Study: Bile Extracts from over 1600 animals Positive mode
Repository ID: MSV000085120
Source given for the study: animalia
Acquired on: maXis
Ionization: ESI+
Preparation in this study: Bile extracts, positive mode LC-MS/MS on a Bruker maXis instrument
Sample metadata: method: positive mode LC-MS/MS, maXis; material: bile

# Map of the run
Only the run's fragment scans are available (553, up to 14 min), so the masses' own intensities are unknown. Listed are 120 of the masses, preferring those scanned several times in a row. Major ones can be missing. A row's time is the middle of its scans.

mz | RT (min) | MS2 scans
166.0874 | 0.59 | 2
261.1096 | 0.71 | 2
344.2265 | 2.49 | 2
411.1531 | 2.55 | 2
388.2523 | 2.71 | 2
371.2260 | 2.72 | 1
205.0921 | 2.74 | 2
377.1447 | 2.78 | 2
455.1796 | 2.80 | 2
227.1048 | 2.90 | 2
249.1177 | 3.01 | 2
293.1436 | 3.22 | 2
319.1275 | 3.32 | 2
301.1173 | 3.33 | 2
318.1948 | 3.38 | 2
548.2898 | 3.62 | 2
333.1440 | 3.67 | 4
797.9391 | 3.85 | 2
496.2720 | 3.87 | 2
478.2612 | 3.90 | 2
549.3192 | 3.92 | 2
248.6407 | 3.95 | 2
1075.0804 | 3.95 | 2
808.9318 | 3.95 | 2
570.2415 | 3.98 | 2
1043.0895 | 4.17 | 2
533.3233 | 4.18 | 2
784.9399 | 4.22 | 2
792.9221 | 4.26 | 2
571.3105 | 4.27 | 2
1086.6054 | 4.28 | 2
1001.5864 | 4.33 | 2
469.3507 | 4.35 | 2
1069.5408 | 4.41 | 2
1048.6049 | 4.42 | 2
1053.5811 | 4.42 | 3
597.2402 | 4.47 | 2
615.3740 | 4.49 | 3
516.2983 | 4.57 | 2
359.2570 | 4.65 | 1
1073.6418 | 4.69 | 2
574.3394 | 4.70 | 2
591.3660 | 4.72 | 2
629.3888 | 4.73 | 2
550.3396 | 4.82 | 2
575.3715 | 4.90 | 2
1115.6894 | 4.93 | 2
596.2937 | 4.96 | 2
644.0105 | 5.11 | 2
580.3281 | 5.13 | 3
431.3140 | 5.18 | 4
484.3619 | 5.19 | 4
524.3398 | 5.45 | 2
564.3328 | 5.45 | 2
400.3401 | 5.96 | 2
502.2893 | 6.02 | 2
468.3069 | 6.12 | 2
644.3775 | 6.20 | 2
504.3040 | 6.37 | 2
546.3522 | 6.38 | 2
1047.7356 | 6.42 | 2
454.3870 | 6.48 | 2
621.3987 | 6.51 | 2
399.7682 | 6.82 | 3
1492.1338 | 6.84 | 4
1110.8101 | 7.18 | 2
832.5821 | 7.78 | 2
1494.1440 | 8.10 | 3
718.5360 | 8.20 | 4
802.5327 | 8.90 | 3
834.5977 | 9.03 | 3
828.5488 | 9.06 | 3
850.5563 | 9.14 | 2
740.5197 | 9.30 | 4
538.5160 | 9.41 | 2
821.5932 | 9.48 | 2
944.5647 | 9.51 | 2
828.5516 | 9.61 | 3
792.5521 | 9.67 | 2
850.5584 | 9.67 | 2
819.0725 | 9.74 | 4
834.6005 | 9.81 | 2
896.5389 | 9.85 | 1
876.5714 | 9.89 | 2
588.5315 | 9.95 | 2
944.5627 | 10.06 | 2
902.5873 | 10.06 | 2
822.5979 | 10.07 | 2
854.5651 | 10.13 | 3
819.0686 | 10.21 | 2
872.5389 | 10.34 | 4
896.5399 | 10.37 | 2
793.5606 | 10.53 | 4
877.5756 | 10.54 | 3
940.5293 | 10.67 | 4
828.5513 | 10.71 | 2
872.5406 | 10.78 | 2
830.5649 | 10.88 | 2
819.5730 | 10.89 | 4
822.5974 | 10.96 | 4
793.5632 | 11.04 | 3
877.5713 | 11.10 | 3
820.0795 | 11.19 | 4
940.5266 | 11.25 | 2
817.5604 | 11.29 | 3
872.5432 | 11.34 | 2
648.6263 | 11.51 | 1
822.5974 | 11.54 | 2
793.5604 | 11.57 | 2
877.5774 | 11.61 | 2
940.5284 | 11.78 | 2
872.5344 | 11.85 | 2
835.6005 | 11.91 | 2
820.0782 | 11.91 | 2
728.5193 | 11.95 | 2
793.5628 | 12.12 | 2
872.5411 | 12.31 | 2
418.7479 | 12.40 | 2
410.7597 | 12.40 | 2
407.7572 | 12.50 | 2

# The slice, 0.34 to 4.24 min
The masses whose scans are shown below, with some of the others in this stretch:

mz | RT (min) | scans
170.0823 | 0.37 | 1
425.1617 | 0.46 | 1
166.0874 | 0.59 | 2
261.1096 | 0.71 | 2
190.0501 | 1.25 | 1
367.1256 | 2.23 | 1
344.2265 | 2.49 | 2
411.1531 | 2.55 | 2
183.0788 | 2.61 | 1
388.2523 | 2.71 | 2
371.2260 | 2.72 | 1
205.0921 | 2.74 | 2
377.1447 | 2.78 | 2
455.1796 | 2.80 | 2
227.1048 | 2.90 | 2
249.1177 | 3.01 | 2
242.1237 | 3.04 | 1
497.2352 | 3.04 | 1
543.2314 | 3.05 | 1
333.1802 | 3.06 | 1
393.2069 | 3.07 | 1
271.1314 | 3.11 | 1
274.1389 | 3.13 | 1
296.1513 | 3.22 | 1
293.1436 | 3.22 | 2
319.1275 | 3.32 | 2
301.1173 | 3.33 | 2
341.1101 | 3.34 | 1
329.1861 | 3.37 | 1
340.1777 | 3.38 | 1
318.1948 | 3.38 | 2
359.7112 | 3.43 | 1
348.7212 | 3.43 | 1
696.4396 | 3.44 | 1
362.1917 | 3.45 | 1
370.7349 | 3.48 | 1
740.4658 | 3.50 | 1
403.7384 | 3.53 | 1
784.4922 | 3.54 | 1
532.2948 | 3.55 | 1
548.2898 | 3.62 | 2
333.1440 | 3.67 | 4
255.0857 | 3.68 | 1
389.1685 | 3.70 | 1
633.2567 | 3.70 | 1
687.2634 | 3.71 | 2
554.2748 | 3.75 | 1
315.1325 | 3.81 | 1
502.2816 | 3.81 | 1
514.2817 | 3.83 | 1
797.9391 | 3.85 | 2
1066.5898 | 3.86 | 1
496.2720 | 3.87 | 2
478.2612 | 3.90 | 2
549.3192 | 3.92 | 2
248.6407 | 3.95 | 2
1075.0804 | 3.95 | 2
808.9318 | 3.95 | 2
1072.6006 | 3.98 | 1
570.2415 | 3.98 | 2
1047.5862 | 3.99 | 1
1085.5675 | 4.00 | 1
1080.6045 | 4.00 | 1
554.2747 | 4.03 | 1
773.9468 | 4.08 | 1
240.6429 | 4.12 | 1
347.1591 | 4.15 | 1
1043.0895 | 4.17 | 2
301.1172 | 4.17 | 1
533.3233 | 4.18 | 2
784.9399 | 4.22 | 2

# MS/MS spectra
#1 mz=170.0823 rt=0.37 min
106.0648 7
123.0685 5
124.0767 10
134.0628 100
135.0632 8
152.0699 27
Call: [M+H]+ of pyridoxine (C8H11NO3); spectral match. Cc1ncc(CO)c(CO)c1O. Compound class: Organoheterocyclic compounds > Pyridines and derivatives.
Annotated peaks:
152.0699 C8H10NO2+ loss of H2O
124.0767 C7H10NO+ loss of CH2O2
106.0648 C7H8N+ loss of CH2O2 + H2O

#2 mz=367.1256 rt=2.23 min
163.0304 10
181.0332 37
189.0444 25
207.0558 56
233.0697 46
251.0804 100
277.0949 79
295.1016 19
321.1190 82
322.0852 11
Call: Tentative composition C15H24KN2O6+. Another ion of the same compound would help confirm this.
Annotated peaks:
321.1190 C14H22KN2O4+ loss of CH2O2
277.0949 C12H18KN2O3+ loss of C3H6O3
251.0804 C10H16KN2O3+
233.0697 C10H14KN2O2+
207.0558 C13H12K+

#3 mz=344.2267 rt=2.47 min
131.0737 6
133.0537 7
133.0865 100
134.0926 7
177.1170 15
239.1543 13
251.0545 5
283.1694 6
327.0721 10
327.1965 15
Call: [M+NH4]+ of C14H30O8; best candidate, uncertain: heptaethylene glycol, OCCOCCOCCOCCOCCOCCOCCO. This scan alone may not settle the call.
Annotated peaks:
133.0865 C6H13O3+
Chance of each structure for C14H30O8 [M+NH4]+:
0.54 heptaethylene glycol, OCCOCCOCCOCCOCCOCCOCCO
0.46 not listed

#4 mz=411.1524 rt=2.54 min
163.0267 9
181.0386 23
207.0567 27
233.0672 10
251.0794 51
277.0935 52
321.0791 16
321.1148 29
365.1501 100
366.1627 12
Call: Ranked ion formulas (unconfirmed): C14H27N4O8S+, score 0.14. Losses from the precursor: CH2O2 to 365.1501.

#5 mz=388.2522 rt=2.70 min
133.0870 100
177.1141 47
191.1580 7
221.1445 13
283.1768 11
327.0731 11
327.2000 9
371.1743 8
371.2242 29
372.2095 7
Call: Tentative composition C16H38NO9+. This scan alone may not settle the call.
Annotated peaks:
327.2000 C14H31O8+ loss of C2H7NO
283.1768 C12H27O7+
133.0870 C6H13O3+

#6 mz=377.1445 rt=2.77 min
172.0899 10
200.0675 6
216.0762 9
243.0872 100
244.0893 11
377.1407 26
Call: Riboflavin, Cc1cc2nc3c(=O)[nH]c(=O)nc-3n(CC(O)C(O)C(O)CO)c2cc1C; C17H20N4O6, [M+H]+. No standard was run. Class: Pteridines and derivatives.
Annotated peaks:
216.0762 C11H10N3O2+
200.0675 C7H10N3O4+
Chance of each structure for C17H20N4O6 [M+H]+:
0.91 Riboflavin, Cc1cc2nc3c(=O)[nH]c(=O)nc-3n(CC(O)C(O)C(O)CO)c2cc1C
0.09 not listed

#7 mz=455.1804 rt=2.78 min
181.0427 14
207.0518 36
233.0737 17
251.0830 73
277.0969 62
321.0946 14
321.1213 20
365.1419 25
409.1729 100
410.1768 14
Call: Reads as metal adduct ion.

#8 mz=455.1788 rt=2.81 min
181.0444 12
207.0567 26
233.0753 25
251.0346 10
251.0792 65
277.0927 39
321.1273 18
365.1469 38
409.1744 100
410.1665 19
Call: Reads as metal adduct ion.

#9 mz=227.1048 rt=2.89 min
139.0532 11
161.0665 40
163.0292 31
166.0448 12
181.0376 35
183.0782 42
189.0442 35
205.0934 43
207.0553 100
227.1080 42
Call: Tentative composition C15H15O2+. This scan alone may not settle the call. Much of the strong signal is not assigned to this ion.

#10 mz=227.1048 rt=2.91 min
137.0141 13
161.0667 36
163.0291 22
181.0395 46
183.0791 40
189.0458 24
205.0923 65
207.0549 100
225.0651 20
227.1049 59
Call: Tentative composition C15H15O2+. This scan alone may not settle the call. Much of the strong signal is not assigned to this ion.

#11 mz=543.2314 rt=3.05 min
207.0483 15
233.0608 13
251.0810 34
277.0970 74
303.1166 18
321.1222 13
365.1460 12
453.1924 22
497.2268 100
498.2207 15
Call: Ranked ion formulas (unconfirmed): C26H36N2NaO9+, score 0.22. Losses from the precursor: CH2O2 to 497.2268.

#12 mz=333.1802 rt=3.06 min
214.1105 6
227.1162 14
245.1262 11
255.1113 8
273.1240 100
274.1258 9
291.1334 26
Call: Likely formula C18H24N2O4 ([M+H]+, ion C18H25N2O4+).
Annotated peaks:
291.1334 C15H19N2O4+ loss of C3H6
273.1240 C15H17N2O3+ loss of C3H8O
255.1113 C15H15N2O2+

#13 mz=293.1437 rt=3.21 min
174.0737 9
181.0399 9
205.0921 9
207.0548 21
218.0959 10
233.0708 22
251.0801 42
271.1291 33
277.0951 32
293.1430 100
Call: Reads as calcium adduct ion (CaC15H25O3+).

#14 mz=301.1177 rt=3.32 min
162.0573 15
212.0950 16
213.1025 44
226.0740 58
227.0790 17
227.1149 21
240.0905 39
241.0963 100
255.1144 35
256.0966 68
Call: Likely formula C16H16N2O4 ([M+H]+, ion C16H17N2O4+).
Annotated peaks:
256.0966 C15H14NO3+ loss of CH3NO
255.1144 C15H15N2O2+ loss of CH2O2
241.0963 C14H13N2O2+ loss of C2H4O2
213.1025 C13H13N2O+ loss of C3H4O3
Chance of each structure for C16H16N2O4 [M+H]+:
0.15 C=CC1=C(C)C(=CC2=NC(=O)C(CCC(=O)O)=C2C)NC1=O
0.04 CCc1cc(=O)n(C)c2c1C(=O)C1=C(NC(O)C=C1C)C2=O
0.81 not listed

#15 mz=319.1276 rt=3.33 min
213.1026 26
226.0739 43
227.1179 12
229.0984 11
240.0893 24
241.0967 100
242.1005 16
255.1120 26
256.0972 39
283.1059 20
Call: Likely formula C16H18N2O5 ([M+H]+, ion C16H19N2O5+).
Annotated peaks:
283.1059 C16H15N2O3+ loss of 2 H2O
256.0972 C15H14NO3+ loss of CH5NO2
255.1120 C15H15N2O2+ loss of CH2O2 + H2O
241.0967 C14H13N2O2+ loss of C2H6O3
229.0984 C13H13N2O2+ loss of C3H6O3
227.1179 C14H15N2O+ loss of C2H4O4
213.1026 C13H13N2O+
Chance of each structure for C16H18N2O5 [M+H]+:
0.10 C=CC1=C(C)C(O)(C=C2NC(=O)C(CCC(=O)O)=C2C)NC1=O
0.08 C=CC1=C(C)C(=O)NC1(O)C=C1NC(=O)C(CCC(=O)O)=C1C
0.05 C=CC1=C(C)C(=O)NC1=CC1(O)NC(=O)C(CCC(=O)O)=C1C
0.77 not listed

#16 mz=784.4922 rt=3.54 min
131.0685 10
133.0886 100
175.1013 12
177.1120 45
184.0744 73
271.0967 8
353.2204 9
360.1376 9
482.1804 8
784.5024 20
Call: Formula only (level 4): ion C45H71NO8P+; adduct uncertain.

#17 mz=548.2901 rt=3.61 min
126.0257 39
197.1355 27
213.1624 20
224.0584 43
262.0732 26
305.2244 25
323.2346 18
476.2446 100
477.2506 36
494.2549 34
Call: Tentative composition C26H46NO9S+. This scan alone may not settle the call.
Annotated peaks:
323.2346 C23H31O+
305.2244 C23H29+
224.0584 C7H14NO5S+
213.1624 C16H21+
197.1355 C12H21S+

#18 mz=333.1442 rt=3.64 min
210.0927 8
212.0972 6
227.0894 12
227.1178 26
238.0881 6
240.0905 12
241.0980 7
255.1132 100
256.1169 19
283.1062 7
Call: Likely formula C17H20N2O5 ([M+H]+, ion C17H21N2O5+).
Annotated peaks:
283.1062 C16H15N2O3+
255.1132 C15H15N2O2+ loss of C2H6O3
241.0980 C14H13N2O2+ loss of C3H8O3
238.0881 C15H12NO2+
227.1178 C14H15N2O+
210.0927 C14H12NO+

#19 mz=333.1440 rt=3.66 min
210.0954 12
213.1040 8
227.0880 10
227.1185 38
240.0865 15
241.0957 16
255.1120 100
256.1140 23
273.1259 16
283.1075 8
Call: Likely formula C17H20N2O5 ([M+H]+, ion C17H21N2O5+).
Annotated peaks:
283.1075 C16H15N2O3+
273.1259 C15H17N2O3+ loss of C2H4O2
255.1120 C15H15N2O2+ loss of C2H6O3
241.0957 C14H13N2O2+ loss of C3H8O3
240.0865 C11H14NO5+ loss of C6H7N
227.1185 C14H15N2O+
213.1040 C13H13N2O+

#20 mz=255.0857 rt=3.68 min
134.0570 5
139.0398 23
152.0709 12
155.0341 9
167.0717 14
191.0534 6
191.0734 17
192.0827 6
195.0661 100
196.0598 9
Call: Tentative composition C12H15O6+.
Annotated peaks:
195.0661 C10H11O4+ loss of C2H4O2
167.0717 C9H11O3+ loss of C3H4O3
155.0341 C7H7O4+
139.0398 C7H7O3+

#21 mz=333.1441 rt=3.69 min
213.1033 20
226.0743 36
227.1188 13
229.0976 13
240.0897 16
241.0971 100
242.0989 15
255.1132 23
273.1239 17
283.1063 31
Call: Likely formula C17H20N2O5 ([M+H]+, ion C17H21N2O5+).
Annotated peaks:
283.1063 C16H15N2O3+
273.1239 C15H17N2O3+ loss of C2H4O2
255.1132 C15H15N2O2+ loss of C2H6O3
241.0971 C14H13N2O2+ loss of C3H8O3
229.0976 C13H13N2O2+
227.1188 C14H15N2O+
213.1033 C13H13N2O+

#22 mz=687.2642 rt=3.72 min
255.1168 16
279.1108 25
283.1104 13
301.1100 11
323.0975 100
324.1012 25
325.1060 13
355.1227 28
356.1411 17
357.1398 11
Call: Appears at about the same time as scan 18, and together they fit one molecule, C17H20N2O5, as [M+H]+ there and [2M+Na]+ here. The ion is then C34H40N4NaO10+.

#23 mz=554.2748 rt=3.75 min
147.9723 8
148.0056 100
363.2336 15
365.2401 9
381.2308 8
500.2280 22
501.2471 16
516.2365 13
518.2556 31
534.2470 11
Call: Ion formula C26H45NNaO8S+; adduct and structure open. Class: Steroids and steroid derivatives.
Annotated peaks:
501.2471 C23H42NaO8S+ loss of C3H3N
148.0056 C4H6NO3S+

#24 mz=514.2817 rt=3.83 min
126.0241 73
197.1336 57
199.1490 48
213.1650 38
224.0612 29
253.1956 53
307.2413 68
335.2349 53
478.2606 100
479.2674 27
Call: Ion formula C26H44NO7S+; adduct and structure open. Class: Steroids and steroid derivatives.
Annotated peaks:
478.2606 C26H40NO5S+ loss of 2 H2O
335.2349 C24H31O+
307.2413 C23H31+
253.1956 C19H25+
213.1650 C16H21+
199.1490 C15H19+
197.1336 C15H17+

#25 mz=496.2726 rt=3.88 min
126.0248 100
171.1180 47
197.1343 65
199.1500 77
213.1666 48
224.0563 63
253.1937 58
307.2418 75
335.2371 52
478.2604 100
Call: Ion formula C26H42NO6S+; adduct and structure open. Class: Steroids and steroid derivatives.
Annotated peaks:
478.2604 C26H40NO5S+ loss of H2O
335.2371 C24H31O+
307.2418 C23H31+
253.1937 C19H25+
224.0563 C10H10NO5+
213.1666 C13H25S+
197.1343 C15H17+
171.1180 C13H15+
Chance of each structure:
0.11 CC(CC(O)C(=O)NCCS(=O)(=O)O)C1CCC2C3C(O)CC4CC(O)CCC4(C)C3CC(O)C12C as [M+H-2H2O]+
0.08 CC(CCC(=O)NCCS(=O)(=O)O)C1CCC2C3=CCC4CC(O)CCC4(C)C3CC(=O)C21C as [M+H]+ (in silico)
0.81 not listed

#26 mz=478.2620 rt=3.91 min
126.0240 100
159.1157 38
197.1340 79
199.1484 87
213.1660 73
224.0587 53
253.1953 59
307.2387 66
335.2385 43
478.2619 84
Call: Ion formula C26H40NO5S+; adduct and structure open. Class: Steroids and steroid derivatives. Possibly formed in the source.
Annotated peaks:
478.2619 C26H40NO5S+ precursor
253.1953 C19H25+
224.0587 C7H14NO5S+
199.1484 C15H19+
197.1340 C15H17+
159.1157 C12H15+

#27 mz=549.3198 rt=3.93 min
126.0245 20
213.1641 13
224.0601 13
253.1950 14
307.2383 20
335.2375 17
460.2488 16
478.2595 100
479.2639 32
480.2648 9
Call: Tentative composition C26H49N2O8S+. Class: Steroids and steroid derivatives.
Annotated peaks:
307.2383 C18H31N2O2+
253.1950 C19H25+
224.0601 C7H14NO5S+
213.1641 C16H21+
Chance of each structure for C26H45NO8S [M+NH4]+:
0.11 CC(CC(O)C(=O)NCCS(=O)(=O)O)C1CCC2C3C(O)CC4CC(O)CCC4(C)C3CC(O)C12C
0.03 CC(CC(O)C(=O)NCCS(=O)(=O)O)C1CC(O)C2C3C(O)CC4CC(O)CCC4(C)C3CCC12C
0.86 not listed

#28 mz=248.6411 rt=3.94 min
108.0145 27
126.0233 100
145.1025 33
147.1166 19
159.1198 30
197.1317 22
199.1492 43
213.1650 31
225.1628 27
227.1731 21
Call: No confident match or formula.

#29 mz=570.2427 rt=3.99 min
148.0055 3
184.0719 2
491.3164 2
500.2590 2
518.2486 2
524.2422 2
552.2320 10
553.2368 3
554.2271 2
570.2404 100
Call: Losses from the precursor: H2O to 552.2320, CH2O2 to 524.2422.

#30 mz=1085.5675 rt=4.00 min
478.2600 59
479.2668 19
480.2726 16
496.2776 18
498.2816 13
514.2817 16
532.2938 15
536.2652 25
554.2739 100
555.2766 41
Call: Tentative composition C52H90N2NaO16S2+. Another ion of the same compound would help confirm this. Much of the strong signal is not assigned to this ion.

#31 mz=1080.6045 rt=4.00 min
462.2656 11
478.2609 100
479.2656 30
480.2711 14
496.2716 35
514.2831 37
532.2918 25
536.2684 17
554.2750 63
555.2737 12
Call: Likely formula C26H45NO8S ([2M+NH4]+, ion C52H94N3O16S2+). Class: Steroids and steroid derivatives. Another ion of the same compound would help confirm this.

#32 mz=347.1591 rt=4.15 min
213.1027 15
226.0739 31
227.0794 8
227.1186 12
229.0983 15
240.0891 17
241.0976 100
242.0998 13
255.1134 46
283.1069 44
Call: Likely formula C18H22N2O5 ([M+H]+, ion C18H23N2O5+).
Annotated peaks:
283.1069 C16H15N2O3+
255.1134 C15H15N2O2+ loss of C3H8O3
241.0976 C14H13N2O2+
229.0983 C13H13N2O2+
227.1186 C14H15N2O+
213.1027 C13H13N2O+

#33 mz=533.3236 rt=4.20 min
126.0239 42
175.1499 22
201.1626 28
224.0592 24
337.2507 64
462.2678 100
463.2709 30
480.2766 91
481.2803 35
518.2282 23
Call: [M+NH4]+ of C26H45NO7S. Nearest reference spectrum Taurocholic acid, CC(CCC(=O)NCCS(=O)(=O)O)C1CCC2C3C(O)CC4CC(O)CCC4(C)C3CC(O)C12C; the fit is partial, so an isomer is as likely. (Lipids and lipid-like molecules / Steroids and steroid derivatives).
Annotated peaks:
480.2766 C26H42NO5S+ loss of 2 H2O + NH3
462.2678 C26H40NO4S+
201.1626 C15H21+

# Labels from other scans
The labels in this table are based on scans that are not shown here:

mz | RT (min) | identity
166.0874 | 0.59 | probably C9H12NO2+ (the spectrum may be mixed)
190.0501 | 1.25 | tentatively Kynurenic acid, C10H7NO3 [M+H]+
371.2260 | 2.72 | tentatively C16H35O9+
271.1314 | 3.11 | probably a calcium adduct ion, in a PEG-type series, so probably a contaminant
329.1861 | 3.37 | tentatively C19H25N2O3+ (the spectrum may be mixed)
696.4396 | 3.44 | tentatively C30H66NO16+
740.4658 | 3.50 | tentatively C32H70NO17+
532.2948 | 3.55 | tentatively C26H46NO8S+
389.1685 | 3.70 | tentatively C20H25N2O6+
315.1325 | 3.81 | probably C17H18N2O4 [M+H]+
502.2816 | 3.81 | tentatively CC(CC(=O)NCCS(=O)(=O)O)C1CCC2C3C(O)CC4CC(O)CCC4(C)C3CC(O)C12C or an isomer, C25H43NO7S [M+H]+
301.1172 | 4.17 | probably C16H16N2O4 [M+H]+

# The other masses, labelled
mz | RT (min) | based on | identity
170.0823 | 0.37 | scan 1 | putatively pyridoxine, C8H11NO3 [M+H]+
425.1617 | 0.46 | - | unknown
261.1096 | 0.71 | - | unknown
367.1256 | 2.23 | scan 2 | tentatively C15H24KN2O6+
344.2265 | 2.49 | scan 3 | tentatively heptaethylene glycol, C14H30O8 [M+NH4]+, usually a lab contaminant
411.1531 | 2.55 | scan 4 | unknown
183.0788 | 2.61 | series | likely an ethoxylated polymer, in a series with steps of C2H4O
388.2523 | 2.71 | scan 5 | tentatively C16H38NO9+
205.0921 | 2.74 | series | likely an ethoxylated polymer, in a series with steps of C2H4O
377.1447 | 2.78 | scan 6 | Riboflavin, C17H20N4O6 [M+H]+
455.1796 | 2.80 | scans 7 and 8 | probably a metal adduct ion
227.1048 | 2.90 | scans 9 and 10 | tentatively C15H15O2+ (the spectrum may be mixed), in a PEG-type series, so probably a contaminant
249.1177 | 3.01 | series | likely an ethoxylated polymer, in a series with steps of C2H4O
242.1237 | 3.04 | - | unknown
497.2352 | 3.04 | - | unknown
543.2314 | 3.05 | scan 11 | unknown
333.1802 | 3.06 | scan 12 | probably C18H24N2O4 [M+H]+
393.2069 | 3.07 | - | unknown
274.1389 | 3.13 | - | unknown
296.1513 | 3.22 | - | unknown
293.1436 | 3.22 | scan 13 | probably a calcium adduct ion, in a PEG-type series, so probably a contaminant
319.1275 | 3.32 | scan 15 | probably C16H18N2O5 [M+H]+
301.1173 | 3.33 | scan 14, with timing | probably [M+H-H2O]+ of the molecule that gives 319.1275 (C16H18N2O5)
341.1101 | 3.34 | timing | probably [M+Na]+ of the molecule that gives 319.1275 (C16H18N2O5)
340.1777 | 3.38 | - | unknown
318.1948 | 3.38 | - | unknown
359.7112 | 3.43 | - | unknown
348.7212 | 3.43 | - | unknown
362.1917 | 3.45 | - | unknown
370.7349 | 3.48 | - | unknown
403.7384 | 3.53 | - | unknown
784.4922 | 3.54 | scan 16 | C45H71NO8P+
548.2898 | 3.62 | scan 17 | tentatively C26H46NO9S+
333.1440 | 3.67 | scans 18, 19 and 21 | probably C17H20N2O5 [M+H]+
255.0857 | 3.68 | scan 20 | tentatively C12H15O6+
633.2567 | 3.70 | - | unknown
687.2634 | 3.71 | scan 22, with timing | probably [2M+Na]+ of the molecule that gives 333.1440 (C17H20N2O5)
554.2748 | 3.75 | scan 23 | C26H45NNaO8S+
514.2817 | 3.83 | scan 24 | C26H44NO7S+
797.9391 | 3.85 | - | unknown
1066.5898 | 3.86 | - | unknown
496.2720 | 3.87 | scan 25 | C26H42NO6S+
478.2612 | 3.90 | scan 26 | C26H40NO5S+
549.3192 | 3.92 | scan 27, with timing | probably [M+NH4]+ of the molecule that gives 1080.6045 (C26H45NO8S)
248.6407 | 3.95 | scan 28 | unknown
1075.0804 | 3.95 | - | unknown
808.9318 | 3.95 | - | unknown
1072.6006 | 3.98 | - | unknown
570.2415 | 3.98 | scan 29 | unknown
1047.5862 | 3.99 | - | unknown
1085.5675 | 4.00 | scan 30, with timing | probably [2M+Na]+ of the molecule that gives 1080.6045 (C26H45NO8S)
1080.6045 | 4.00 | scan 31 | probably C26H45NO8S [2M+NH4]+
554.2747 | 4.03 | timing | probably [M+Na]+ of the molecule that gives 1080.6045 (C26H45NO8S)
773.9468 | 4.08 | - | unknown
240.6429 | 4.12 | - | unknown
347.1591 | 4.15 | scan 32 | probably C18H22N2O5 [M+H]+
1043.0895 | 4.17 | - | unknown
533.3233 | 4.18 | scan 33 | tentatively Taurocholic acid or an isomer, C26H45NO7S [M+NH4]+
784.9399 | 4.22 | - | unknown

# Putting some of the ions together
- At 3.32 min, 3 masses probably come from one molecule, C16H18N2O5: 319.1275 [M+H]+, 341.1101 [M+Na]+ and 301.1173 [M+H-H2O]+.
- At 3.67 min, 2 masses probably come from one molecule, C17H20N2O5: 333.1440 [M+H]+ and 687.2634 [2M+Na]+.
- At 4.00 min, 4 masses probably come from one molecule, C26H45NO8S: 1080.6045 [2M+NH4]+, 554.2747 [M+Na]+, 549.3192 [M+NH4]+ and 1085.5675 [2M+Na]+.